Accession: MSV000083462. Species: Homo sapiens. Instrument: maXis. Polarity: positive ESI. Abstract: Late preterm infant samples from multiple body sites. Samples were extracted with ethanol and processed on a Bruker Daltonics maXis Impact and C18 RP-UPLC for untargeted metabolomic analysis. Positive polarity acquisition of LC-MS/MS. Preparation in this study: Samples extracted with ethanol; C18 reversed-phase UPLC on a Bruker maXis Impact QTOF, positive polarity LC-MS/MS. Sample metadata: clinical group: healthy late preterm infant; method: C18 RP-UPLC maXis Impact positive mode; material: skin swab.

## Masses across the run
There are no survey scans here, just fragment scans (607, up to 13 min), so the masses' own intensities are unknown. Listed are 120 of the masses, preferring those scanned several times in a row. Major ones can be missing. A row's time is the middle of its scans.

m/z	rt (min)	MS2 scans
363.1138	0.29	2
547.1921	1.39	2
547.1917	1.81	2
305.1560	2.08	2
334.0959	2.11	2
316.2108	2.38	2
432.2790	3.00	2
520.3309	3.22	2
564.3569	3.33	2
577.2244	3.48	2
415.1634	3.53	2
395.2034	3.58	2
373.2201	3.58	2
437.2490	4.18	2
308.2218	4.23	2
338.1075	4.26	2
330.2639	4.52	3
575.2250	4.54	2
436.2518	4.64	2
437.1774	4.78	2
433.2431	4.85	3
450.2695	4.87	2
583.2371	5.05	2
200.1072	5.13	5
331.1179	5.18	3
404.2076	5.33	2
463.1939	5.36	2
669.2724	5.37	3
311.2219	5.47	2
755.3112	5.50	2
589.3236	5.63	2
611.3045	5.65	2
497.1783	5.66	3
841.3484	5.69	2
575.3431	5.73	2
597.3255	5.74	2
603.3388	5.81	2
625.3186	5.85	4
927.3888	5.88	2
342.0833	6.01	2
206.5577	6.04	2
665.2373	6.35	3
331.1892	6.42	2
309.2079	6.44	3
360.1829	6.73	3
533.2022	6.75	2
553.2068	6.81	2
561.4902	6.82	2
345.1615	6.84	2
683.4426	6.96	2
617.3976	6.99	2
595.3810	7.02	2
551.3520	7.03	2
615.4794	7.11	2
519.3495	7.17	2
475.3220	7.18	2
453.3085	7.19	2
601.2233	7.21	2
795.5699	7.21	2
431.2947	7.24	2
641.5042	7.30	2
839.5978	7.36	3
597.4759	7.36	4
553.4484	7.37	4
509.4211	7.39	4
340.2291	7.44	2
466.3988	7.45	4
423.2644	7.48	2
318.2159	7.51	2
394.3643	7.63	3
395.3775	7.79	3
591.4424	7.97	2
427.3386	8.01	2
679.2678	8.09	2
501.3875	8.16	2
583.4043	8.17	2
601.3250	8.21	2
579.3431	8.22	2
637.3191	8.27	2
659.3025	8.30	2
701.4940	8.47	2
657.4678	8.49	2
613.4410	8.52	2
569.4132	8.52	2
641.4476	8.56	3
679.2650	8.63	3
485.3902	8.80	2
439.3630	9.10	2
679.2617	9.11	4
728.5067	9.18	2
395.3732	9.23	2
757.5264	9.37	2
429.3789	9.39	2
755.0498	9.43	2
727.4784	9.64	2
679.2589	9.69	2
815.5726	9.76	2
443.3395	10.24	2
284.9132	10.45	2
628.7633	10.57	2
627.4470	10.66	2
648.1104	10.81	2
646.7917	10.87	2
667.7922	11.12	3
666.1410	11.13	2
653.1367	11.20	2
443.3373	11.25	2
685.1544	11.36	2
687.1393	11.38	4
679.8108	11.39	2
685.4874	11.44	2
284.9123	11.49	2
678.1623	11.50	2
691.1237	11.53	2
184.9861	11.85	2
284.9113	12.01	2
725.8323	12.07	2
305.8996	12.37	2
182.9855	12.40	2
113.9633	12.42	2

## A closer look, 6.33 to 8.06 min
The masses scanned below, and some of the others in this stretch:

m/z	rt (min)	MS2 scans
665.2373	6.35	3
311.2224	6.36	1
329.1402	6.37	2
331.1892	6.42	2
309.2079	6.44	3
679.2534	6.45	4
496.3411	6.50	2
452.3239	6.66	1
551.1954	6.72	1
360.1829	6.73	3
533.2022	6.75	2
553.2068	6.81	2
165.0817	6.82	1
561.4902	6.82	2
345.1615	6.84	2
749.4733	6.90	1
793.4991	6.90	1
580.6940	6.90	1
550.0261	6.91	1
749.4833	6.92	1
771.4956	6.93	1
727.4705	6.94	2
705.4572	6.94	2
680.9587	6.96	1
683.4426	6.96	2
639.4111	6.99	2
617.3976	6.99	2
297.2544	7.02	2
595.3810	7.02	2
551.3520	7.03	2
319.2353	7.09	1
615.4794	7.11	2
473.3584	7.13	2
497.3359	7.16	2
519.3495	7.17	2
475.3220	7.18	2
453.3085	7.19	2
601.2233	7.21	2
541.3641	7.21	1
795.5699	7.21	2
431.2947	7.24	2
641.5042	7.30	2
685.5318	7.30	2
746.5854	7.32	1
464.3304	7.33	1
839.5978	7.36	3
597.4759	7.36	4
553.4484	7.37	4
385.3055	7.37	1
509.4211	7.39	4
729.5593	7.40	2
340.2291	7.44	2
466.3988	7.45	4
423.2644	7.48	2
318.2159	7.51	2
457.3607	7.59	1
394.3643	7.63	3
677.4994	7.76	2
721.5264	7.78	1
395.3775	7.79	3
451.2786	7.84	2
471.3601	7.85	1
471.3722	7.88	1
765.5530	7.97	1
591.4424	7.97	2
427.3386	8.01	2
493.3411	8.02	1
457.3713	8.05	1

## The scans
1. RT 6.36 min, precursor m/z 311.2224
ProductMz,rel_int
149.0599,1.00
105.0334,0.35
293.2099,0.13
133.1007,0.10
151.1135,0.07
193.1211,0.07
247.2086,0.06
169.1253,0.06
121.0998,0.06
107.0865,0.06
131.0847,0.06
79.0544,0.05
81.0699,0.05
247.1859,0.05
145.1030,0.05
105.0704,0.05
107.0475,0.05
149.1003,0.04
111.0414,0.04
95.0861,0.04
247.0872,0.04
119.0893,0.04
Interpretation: Likely formula C18H30O4 ([M+H]+, ion C18H31O4+). (p = 0.87).
Peak formulas, by exact mass:
293.2099 = C18H29O3+ (loss of H2O)
247.2086 = C17H27O+ (loss of CH2O2 + H2O)
193.1211 = C12H17O2+
151.1135 = C10H15O+
149.0599 = C9H9O2+
145.1030 = C11H13+
133.1007 = C10H13+
131.0847 = C10H11+
121.0998 = C9H13+
107.0865 = C8H11+
107.0475 = C7H7O+
105.0704 = C8H9+
105.0334 = C7H5O+
95.0861 = C7H11+
81.0699 = C6H9+
79.0544 = C6H7+

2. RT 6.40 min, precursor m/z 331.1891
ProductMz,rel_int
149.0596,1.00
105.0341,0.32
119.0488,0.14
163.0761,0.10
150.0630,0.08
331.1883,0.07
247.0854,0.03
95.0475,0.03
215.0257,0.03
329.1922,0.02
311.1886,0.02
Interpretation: [M+Na]+ of C18H28O4; best candidate, uncertain: 2-(2-heptoxyethoxy)ethyl benzoate, CCCCCCCOCCOCCOC(=O)c1ccccc1. (p = 0.58).
Peak formulas, by exact mass:
331.1883 = precursor
163.0761 = C10H11O2+
149.0596 = C9H9O2+
105.0341 = C7H5O+
Ranked candidates for C18H28O4 [M+Na]+:
2-(2-heptoxyethoxy)ethyl benzoate, CCCCCCCOCCOCCOC(=O)c1ccccc1, p=58%
something else, p=42%

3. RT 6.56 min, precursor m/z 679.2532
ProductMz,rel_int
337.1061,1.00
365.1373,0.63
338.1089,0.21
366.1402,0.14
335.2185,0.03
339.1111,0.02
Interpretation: Likely formula C19H20O5 ([2M+Na]+, ion C38H40NaO10+). This ion alone may not settle the call. (p = 0.71)

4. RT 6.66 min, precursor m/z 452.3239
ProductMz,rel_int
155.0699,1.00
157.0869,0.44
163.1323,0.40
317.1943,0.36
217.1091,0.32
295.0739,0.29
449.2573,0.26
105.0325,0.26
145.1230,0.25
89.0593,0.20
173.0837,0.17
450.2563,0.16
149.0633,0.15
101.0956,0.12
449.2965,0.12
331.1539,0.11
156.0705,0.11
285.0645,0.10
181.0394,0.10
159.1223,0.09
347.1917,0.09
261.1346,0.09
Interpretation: [M+NH4]+ of C22H42O8; best candidate, uncertain: Bis[2-(2-butoxyethoxy)ethyl] hexandioate, CCCCOCCOCCOC(=O)CCCCC(=O)OCCOCCOCCCC. (p = 0.65).
Peak formulas, by exact mass:
217.1091 = C10H17O5+
163.1323 = C8H19O3+
157.0869 = C8H13O3+
155.0699 = C8H11O3+
145.1230 = C8H17O2+
105.0325 = C7H5O+
101.0956 = C6H13O+
89.0593 = C4H9O2+
Ranked candidates for C22H42O8 [M+NH4]+:
Bis[2-(2-butoxyethoxy)ethyl] hexandioate, CCCCOCCOCCOC(=O)CCCCC(=O)OCCOCCOCCCC, p=65%
bis[2-[2-(2-methylpropoxy)ethoxy]ethyl] hexanedioate, CC(C)COCCOCCOC(=O)CCCCC(=O)OCCOCCOCC(C)C, p=5%
something else, p=30%

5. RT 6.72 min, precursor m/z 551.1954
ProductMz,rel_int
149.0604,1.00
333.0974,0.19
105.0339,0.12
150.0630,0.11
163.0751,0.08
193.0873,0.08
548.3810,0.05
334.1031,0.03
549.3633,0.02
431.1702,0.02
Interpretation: Likely formula C30H30O10 ([M+H]+, ion C30H31O10+). A better scan would help confirm this. (p = 0.77).
Peak formulas, by exact mass:
333.0974 = C17H17O7+
193.0873 = C11H13O3+
163.0751 = C10H11O2+
149.0604 = C9H9O2+
105.0339 = C7H5O+
Ranked candidates for C30H30O10 [M+H]+:
O=C(OCCOCCOC(=O)c1ccccc1C(=O)OCCOCCOC(=O)c1ccccc1)c1ccccc1 (in silico), p=14%
something else, p=86%

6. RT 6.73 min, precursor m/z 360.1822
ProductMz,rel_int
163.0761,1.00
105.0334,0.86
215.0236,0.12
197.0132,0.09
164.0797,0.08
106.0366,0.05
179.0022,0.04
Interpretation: [M+NH4]+ of C20H22O5; best candidate, uncertain: Di(propylene glycol) dibenzoate, CC(COCC(C)OC(=O)c1ccccc1)OC(=O)c1ccccc1. (p = 0.62).
Peak formulas, by exact mass:
163.0761 = C10H11O2+
105.0334 = C7H5O+
Ranked candidates for C20H22O5 [M+NH4]+:
Di(propylene glycol) dibenzoate, CC(COCC(C)OC(=O)c1ccccc1)OC(=O)c1ccccc1, p=62%
2-(2-benzoyloxypropoxy)propyl benzoate, CC(COC(=O)c1ccccc1)OCC(C)OC(=O)c1ccccc1, p=14%
2-(1-benzoyloxypropan-2-yloxy)propyl benzoate, CC(COC(=O)c1ccccc1)OC(C)COC(=O)c1ccccc1, p=6%
3-(3-benzoyloxypropoxy)propyl benzoate, O=C(OCCCOCCCOC(=O)c1ccccc1)c1ccccc1, p=4%
something else, p=14%

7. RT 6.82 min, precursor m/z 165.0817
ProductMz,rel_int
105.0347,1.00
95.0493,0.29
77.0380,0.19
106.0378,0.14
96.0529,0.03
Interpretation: Tentative composition C10H11O2+. What was isolated is the M+2 isotope of that ion. (p = 0.55)

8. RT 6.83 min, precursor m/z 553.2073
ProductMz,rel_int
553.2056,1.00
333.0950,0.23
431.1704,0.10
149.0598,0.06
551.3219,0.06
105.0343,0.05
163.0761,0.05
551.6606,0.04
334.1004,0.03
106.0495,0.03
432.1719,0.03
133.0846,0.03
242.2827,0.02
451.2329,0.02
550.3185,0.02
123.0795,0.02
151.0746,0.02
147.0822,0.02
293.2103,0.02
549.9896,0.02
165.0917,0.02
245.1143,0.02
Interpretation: Tentative composition C28H34NaO10+. A better scan would help confirm this. (p = 0.73).
Peak formulas, by exact mass:
553.2056 = precursor
245.1143 = C13H18NaO3+
165.0917 = C10H13O2+
163.0761 = C10H11O2+
149.0598 = C9H9O2+
147.0822 = C10H11O+
133.0846 = C6H13O3+
105.0343 = C7H5O+

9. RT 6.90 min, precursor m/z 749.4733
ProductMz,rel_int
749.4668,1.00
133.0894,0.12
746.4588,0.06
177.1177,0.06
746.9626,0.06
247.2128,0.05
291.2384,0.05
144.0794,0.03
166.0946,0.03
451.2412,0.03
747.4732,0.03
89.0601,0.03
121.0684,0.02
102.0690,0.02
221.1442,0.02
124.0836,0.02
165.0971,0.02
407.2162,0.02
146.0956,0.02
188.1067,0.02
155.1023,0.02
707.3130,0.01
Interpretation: Fragments with one fitting formula: 89.0601 C4H9O2+.

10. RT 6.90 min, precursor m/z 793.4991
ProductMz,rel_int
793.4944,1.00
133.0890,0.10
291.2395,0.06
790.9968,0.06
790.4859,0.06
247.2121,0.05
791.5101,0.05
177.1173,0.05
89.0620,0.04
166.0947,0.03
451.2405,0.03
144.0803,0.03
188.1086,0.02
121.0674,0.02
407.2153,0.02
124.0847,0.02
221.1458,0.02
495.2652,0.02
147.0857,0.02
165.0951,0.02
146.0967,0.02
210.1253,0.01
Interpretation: Not annotated.

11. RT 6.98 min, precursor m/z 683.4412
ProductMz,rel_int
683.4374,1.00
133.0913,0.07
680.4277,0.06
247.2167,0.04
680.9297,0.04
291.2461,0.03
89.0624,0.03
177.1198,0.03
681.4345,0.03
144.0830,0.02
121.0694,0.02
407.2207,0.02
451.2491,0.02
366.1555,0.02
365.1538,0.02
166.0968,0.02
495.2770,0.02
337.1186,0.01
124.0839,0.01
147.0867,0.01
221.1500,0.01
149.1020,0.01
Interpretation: Tentative composition C35H64NaO11+. A better scan would help confirm this.

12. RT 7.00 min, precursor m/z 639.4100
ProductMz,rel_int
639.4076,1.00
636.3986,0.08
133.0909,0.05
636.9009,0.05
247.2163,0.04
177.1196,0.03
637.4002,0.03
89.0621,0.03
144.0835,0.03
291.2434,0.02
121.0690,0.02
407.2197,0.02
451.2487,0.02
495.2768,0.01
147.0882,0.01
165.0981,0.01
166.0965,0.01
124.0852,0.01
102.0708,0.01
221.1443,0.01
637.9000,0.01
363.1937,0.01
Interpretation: Tentative composition C33H60NaO10+. A better scan would help confirm this.

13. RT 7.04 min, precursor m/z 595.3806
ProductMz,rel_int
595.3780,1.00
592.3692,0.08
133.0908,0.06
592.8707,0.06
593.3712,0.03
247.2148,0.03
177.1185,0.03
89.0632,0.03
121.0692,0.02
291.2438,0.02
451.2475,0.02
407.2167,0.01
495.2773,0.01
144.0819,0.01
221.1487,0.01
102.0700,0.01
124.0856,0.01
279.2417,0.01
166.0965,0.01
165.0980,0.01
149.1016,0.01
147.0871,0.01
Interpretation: Tentative composition C31H56NaO9+. A better scan would help confirm this.

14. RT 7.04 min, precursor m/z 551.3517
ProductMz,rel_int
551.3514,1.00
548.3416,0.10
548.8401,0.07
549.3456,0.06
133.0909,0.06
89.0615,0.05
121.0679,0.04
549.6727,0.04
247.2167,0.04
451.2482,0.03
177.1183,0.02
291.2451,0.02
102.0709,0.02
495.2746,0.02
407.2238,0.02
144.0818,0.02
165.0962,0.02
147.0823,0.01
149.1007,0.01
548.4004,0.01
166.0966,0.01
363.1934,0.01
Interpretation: Tentative composition C29H52NaO8+. This ion alone may not settle the call.

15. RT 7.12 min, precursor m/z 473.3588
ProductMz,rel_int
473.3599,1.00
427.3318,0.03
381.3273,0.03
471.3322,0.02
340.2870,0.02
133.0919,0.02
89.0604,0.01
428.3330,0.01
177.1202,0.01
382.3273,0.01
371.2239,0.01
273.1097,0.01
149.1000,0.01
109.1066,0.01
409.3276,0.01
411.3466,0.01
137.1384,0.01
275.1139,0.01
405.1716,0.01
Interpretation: Tentative composition C30H49O4+. A better scan would help confirm this.

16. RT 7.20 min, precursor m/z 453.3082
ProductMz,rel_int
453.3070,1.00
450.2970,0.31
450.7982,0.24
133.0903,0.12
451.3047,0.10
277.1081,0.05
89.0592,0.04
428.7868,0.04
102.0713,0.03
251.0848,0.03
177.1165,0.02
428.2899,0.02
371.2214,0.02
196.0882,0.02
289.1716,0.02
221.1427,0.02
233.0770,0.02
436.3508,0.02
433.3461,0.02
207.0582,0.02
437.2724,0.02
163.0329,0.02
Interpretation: Tentative composition C22H45O9+. This spectrum alone may not be enough to confirm it.

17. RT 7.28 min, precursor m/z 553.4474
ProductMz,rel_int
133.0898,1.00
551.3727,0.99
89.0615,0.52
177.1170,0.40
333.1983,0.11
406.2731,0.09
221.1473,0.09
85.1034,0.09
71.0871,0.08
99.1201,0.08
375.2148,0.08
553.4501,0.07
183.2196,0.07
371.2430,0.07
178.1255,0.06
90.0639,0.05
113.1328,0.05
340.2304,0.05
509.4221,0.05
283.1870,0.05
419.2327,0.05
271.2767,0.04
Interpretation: Tentative composition C28H61N2O8+. This ion alone may not settle the call. (p = 0.71).
Peak formulas, by exact mass:
509.4221 = C26H57N2O7+ (loss of C2H4O)
371.2430 = C15H35N2O8+
340.2304 = C15H34NO7+
283.1870 = C11H27N2O6+
271.2767 = C16H35N2O+
113.1328 = C8H17+
71.0871 = C5H11+

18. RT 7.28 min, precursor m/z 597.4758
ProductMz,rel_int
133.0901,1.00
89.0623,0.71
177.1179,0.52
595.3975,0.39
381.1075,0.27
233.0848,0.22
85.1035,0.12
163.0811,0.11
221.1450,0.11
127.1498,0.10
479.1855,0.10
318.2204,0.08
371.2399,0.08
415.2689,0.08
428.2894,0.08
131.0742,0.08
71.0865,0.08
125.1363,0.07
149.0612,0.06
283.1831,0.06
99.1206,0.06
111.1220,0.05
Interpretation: Fragments with one fitting formula: 127.1498 C9H19+, 71.0865 C5H11+.

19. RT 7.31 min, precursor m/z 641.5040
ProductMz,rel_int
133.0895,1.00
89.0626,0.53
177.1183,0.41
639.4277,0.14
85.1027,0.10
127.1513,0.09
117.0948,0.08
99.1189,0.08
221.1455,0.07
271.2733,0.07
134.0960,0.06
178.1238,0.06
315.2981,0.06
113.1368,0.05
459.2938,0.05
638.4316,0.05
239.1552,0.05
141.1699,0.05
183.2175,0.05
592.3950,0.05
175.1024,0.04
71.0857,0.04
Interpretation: Fragments with one fitting formula: 99.1189 C7H15+, 85.1027 C6H13+.

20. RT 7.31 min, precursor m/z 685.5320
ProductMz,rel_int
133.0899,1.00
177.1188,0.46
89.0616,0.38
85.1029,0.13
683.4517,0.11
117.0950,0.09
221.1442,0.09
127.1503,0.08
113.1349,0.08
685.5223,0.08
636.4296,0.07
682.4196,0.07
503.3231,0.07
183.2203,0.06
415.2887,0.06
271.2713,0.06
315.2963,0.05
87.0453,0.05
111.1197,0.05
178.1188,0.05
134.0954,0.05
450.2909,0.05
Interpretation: Fragments with one fitting formula: 89.0616 C4H9O2+, 87.0453 C4H7O2+, 85.1029 C6H13+.

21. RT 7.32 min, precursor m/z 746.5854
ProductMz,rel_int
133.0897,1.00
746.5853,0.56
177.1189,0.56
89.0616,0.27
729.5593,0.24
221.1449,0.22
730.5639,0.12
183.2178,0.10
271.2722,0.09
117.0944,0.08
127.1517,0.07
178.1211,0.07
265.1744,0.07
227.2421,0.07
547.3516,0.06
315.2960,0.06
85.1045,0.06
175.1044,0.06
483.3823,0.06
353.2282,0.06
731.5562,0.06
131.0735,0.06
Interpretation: Losses from the precursor: NH3 to 729.5593. Fragments with one fitting formula: 89.0616 C4H9O2+.

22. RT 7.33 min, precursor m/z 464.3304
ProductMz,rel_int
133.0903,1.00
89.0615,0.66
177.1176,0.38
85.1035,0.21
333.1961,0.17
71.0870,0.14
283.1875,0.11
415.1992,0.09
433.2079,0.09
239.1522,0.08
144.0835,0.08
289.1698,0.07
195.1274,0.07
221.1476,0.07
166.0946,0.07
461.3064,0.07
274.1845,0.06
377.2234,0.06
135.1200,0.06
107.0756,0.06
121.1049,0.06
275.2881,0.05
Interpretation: Fragments with one fitting formula: 89.0615 C4H9O2+, 71.0870 C5H11+.

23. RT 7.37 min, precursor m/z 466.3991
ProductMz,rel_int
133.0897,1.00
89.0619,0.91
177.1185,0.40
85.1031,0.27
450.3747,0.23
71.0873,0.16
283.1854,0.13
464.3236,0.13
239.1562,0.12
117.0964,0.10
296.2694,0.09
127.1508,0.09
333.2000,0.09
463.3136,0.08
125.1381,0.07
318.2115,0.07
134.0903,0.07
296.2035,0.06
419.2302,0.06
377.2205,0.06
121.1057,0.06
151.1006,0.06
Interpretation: Fragments with one fitting formula: 85.1031 C6H13+, 71.0873 C5H11+.

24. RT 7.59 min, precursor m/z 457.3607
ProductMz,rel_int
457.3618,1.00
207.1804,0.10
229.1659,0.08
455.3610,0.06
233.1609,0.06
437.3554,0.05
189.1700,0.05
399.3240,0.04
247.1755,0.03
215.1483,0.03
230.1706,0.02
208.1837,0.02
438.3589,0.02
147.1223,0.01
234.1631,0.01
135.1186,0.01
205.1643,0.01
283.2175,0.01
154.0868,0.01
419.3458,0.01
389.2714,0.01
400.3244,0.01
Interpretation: Losses from the precursor: HF to 437.3554. Fragments with one fitting formula: 135.1186 C10H15+.

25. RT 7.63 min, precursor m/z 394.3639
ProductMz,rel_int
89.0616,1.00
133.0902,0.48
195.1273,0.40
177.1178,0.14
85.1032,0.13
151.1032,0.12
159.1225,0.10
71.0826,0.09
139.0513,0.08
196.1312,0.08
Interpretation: Fragments with one fitting formula: 89.0616 C4H9O2+, 85.1032 C6H13+.

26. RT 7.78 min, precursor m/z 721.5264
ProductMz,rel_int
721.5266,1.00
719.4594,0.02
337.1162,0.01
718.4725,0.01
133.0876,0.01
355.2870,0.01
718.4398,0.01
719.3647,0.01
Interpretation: Tentative composition C40H74NaO9+. This ion alone may not settle the call.

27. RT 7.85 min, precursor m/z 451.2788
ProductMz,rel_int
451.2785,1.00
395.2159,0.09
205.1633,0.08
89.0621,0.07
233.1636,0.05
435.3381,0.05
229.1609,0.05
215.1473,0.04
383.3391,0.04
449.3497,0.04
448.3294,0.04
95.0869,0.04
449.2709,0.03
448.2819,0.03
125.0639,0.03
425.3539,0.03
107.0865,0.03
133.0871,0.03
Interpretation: Tentative composition C27H40NaO4+. This ion alone may not settle the call.

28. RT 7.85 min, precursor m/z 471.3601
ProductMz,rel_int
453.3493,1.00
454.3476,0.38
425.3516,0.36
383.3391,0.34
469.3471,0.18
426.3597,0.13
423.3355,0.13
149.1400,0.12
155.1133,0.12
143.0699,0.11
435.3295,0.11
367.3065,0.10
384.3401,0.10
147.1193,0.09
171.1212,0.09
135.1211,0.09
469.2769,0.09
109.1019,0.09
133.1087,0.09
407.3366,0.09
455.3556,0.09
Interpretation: Tentative composition C29H47N2O3+. A better scan would help confirm this. (p = 0.87).
Peak formulas, by exact mass:
453.3493 = C29H45N2O2+ (loss of H2O)
425.3516 = C28H45N2O+ (loss of CH2O2)
423.3355 = C28H43N2O+ (loss of CH4O2)
143.0699 = C7H11O3+
109.1019 = C8H13+

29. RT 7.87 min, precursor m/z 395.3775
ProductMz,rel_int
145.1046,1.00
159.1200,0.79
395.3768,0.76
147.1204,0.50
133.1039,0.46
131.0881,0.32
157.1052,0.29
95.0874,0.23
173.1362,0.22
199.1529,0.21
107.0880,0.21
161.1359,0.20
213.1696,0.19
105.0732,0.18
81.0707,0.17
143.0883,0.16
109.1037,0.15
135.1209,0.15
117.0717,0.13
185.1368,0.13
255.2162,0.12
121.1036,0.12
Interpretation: Fragments with one fitting formula: 95.0874 C7H11+, 81.0707 C6H9+.

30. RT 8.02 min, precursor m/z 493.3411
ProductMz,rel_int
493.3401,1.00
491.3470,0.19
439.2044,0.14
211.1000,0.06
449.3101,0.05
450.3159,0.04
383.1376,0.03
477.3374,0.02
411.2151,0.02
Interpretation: Tentative composition C29H46N2NaO3+. This ion alone may not settle the call.

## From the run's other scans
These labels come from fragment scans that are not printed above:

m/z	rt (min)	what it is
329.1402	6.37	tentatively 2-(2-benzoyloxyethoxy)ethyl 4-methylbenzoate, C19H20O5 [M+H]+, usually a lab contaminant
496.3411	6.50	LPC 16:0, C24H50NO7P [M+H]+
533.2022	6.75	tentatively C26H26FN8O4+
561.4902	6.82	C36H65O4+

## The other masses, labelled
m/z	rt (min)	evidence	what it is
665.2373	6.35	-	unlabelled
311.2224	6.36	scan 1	probably C18H30O4 [M+H]+
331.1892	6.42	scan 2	tentatively 2-(2-heptoxyethoxy)ethyl benzoate, C18H28O4 [M+Na]+, usually a lab contaminant
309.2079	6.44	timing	probably [M+H]+ of the molecule that gives 331.1892 (tentatively 2-(2-heptoxyethoxy)ethyl benzoate), usually a lab contaminant
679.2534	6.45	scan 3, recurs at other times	probably C19H20O5 [2M+Na]+ (perhaps background, or a peak's tail)
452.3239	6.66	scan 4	tentatively Bis[2-(2-butoxyethoxy)ethyl] hexandioate, C22H42O8 [M+NH4]+, usually a lab contaminant
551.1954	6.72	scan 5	probably C30H30O10 [M+H]+
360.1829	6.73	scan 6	tentatively Di(propylene glycol) dibenzoate, C20H22O5 [M+NH4]+, usually a lab contaminant
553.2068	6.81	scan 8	tentatively C28H34NaO10+
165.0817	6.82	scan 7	perhaps an isotope peak of C10H11O2+
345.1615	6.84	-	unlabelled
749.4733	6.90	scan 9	unlabelled
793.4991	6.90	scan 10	unlabelled
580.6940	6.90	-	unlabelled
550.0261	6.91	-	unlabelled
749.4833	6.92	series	likely a PEG-type polymer or detergent, one of a series with steps of C2H4O
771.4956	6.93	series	likely a PEG-type polymer or detergent, one of a series with steps of C2H4O
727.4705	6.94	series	likely a PEG-type polymer or detergent, one of a series with steps of C2H4O
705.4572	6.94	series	likely a PEG-type polymer or detergent, one of a series with steps of C2H4O
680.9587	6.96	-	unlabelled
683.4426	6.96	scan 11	tentatively C35H64NaO11+, in a PEG-type series, so probably a contaminant
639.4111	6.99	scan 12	tentatively C33H60NaO10+
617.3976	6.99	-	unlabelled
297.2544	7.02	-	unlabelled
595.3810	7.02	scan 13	tentatively C31H56NaO9+
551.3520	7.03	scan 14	tentatively C29H52NaO8+
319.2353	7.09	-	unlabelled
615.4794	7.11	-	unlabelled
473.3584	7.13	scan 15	tentatively C30H49O4+
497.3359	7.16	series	likely a PEG-type polymer or detergent, one of a series with steps of C2H4O
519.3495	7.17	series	likely a PEG-type polymer or detergent, one of a series with steps of C2H4O
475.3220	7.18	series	likely a PEG-type polymer or detergent, one of a series with steps of C2H4O
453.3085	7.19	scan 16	tentatively C22H45O9+, in a PEG-type series, so probably a contaminant
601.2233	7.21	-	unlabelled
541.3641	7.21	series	likely a PEG-type polymer or detergent, one of a series with steps of C2H4O
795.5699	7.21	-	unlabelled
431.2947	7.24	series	likely a PEG-type polymer or detergent, one of a series with steps of C2H4O
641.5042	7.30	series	likely a PEG-type polymer or detergent, one of a series with steps of C2H4O
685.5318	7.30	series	likely a PEG-type polymer or detergent, one of a series with steps of C2H4O
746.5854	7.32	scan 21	unlabelled
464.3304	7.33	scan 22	unlabelled
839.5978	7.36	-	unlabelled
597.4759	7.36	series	likely a PEG-type polymer or detergent, one of a series with steps of C2H4O
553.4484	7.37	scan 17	tentatively C28H61N2O8+
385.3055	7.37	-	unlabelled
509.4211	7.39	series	likely a PEG-type polymer or detergent, one of a series with steps of C2H4O
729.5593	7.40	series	likely a PEG-type polymer or detergent, one of a series with steps of C2H4O
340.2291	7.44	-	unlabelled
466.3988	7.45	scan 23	unlabelled
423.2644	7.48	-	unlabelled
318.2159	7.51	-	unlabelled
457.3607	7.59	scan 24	unlabelled
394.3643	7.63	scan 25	unlabelled
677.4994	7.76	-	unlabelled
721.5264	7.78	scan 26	tentatively C40H74NaO9+
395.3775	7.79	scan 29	unlabelled
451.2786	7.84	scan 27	tentatively C27H40NaO4+
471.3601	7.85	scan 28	tentatively C29H47N2O3+
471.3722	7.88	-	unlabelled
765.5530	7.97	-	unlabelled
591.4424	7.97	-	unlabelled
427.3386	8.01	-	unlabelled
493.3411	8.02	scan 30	tentatively C29H46N2NaO3+
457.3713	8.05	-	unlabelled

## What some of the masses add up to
- At 6.42 min, 2 masses probably come from one molecule, tentatively 2-(2-heptoxyethoxy)ethyl benzoate (C18H28O4), usually a lab contaminant: 331.1892 [M+Na]+ and 309.2079 [M+H]+.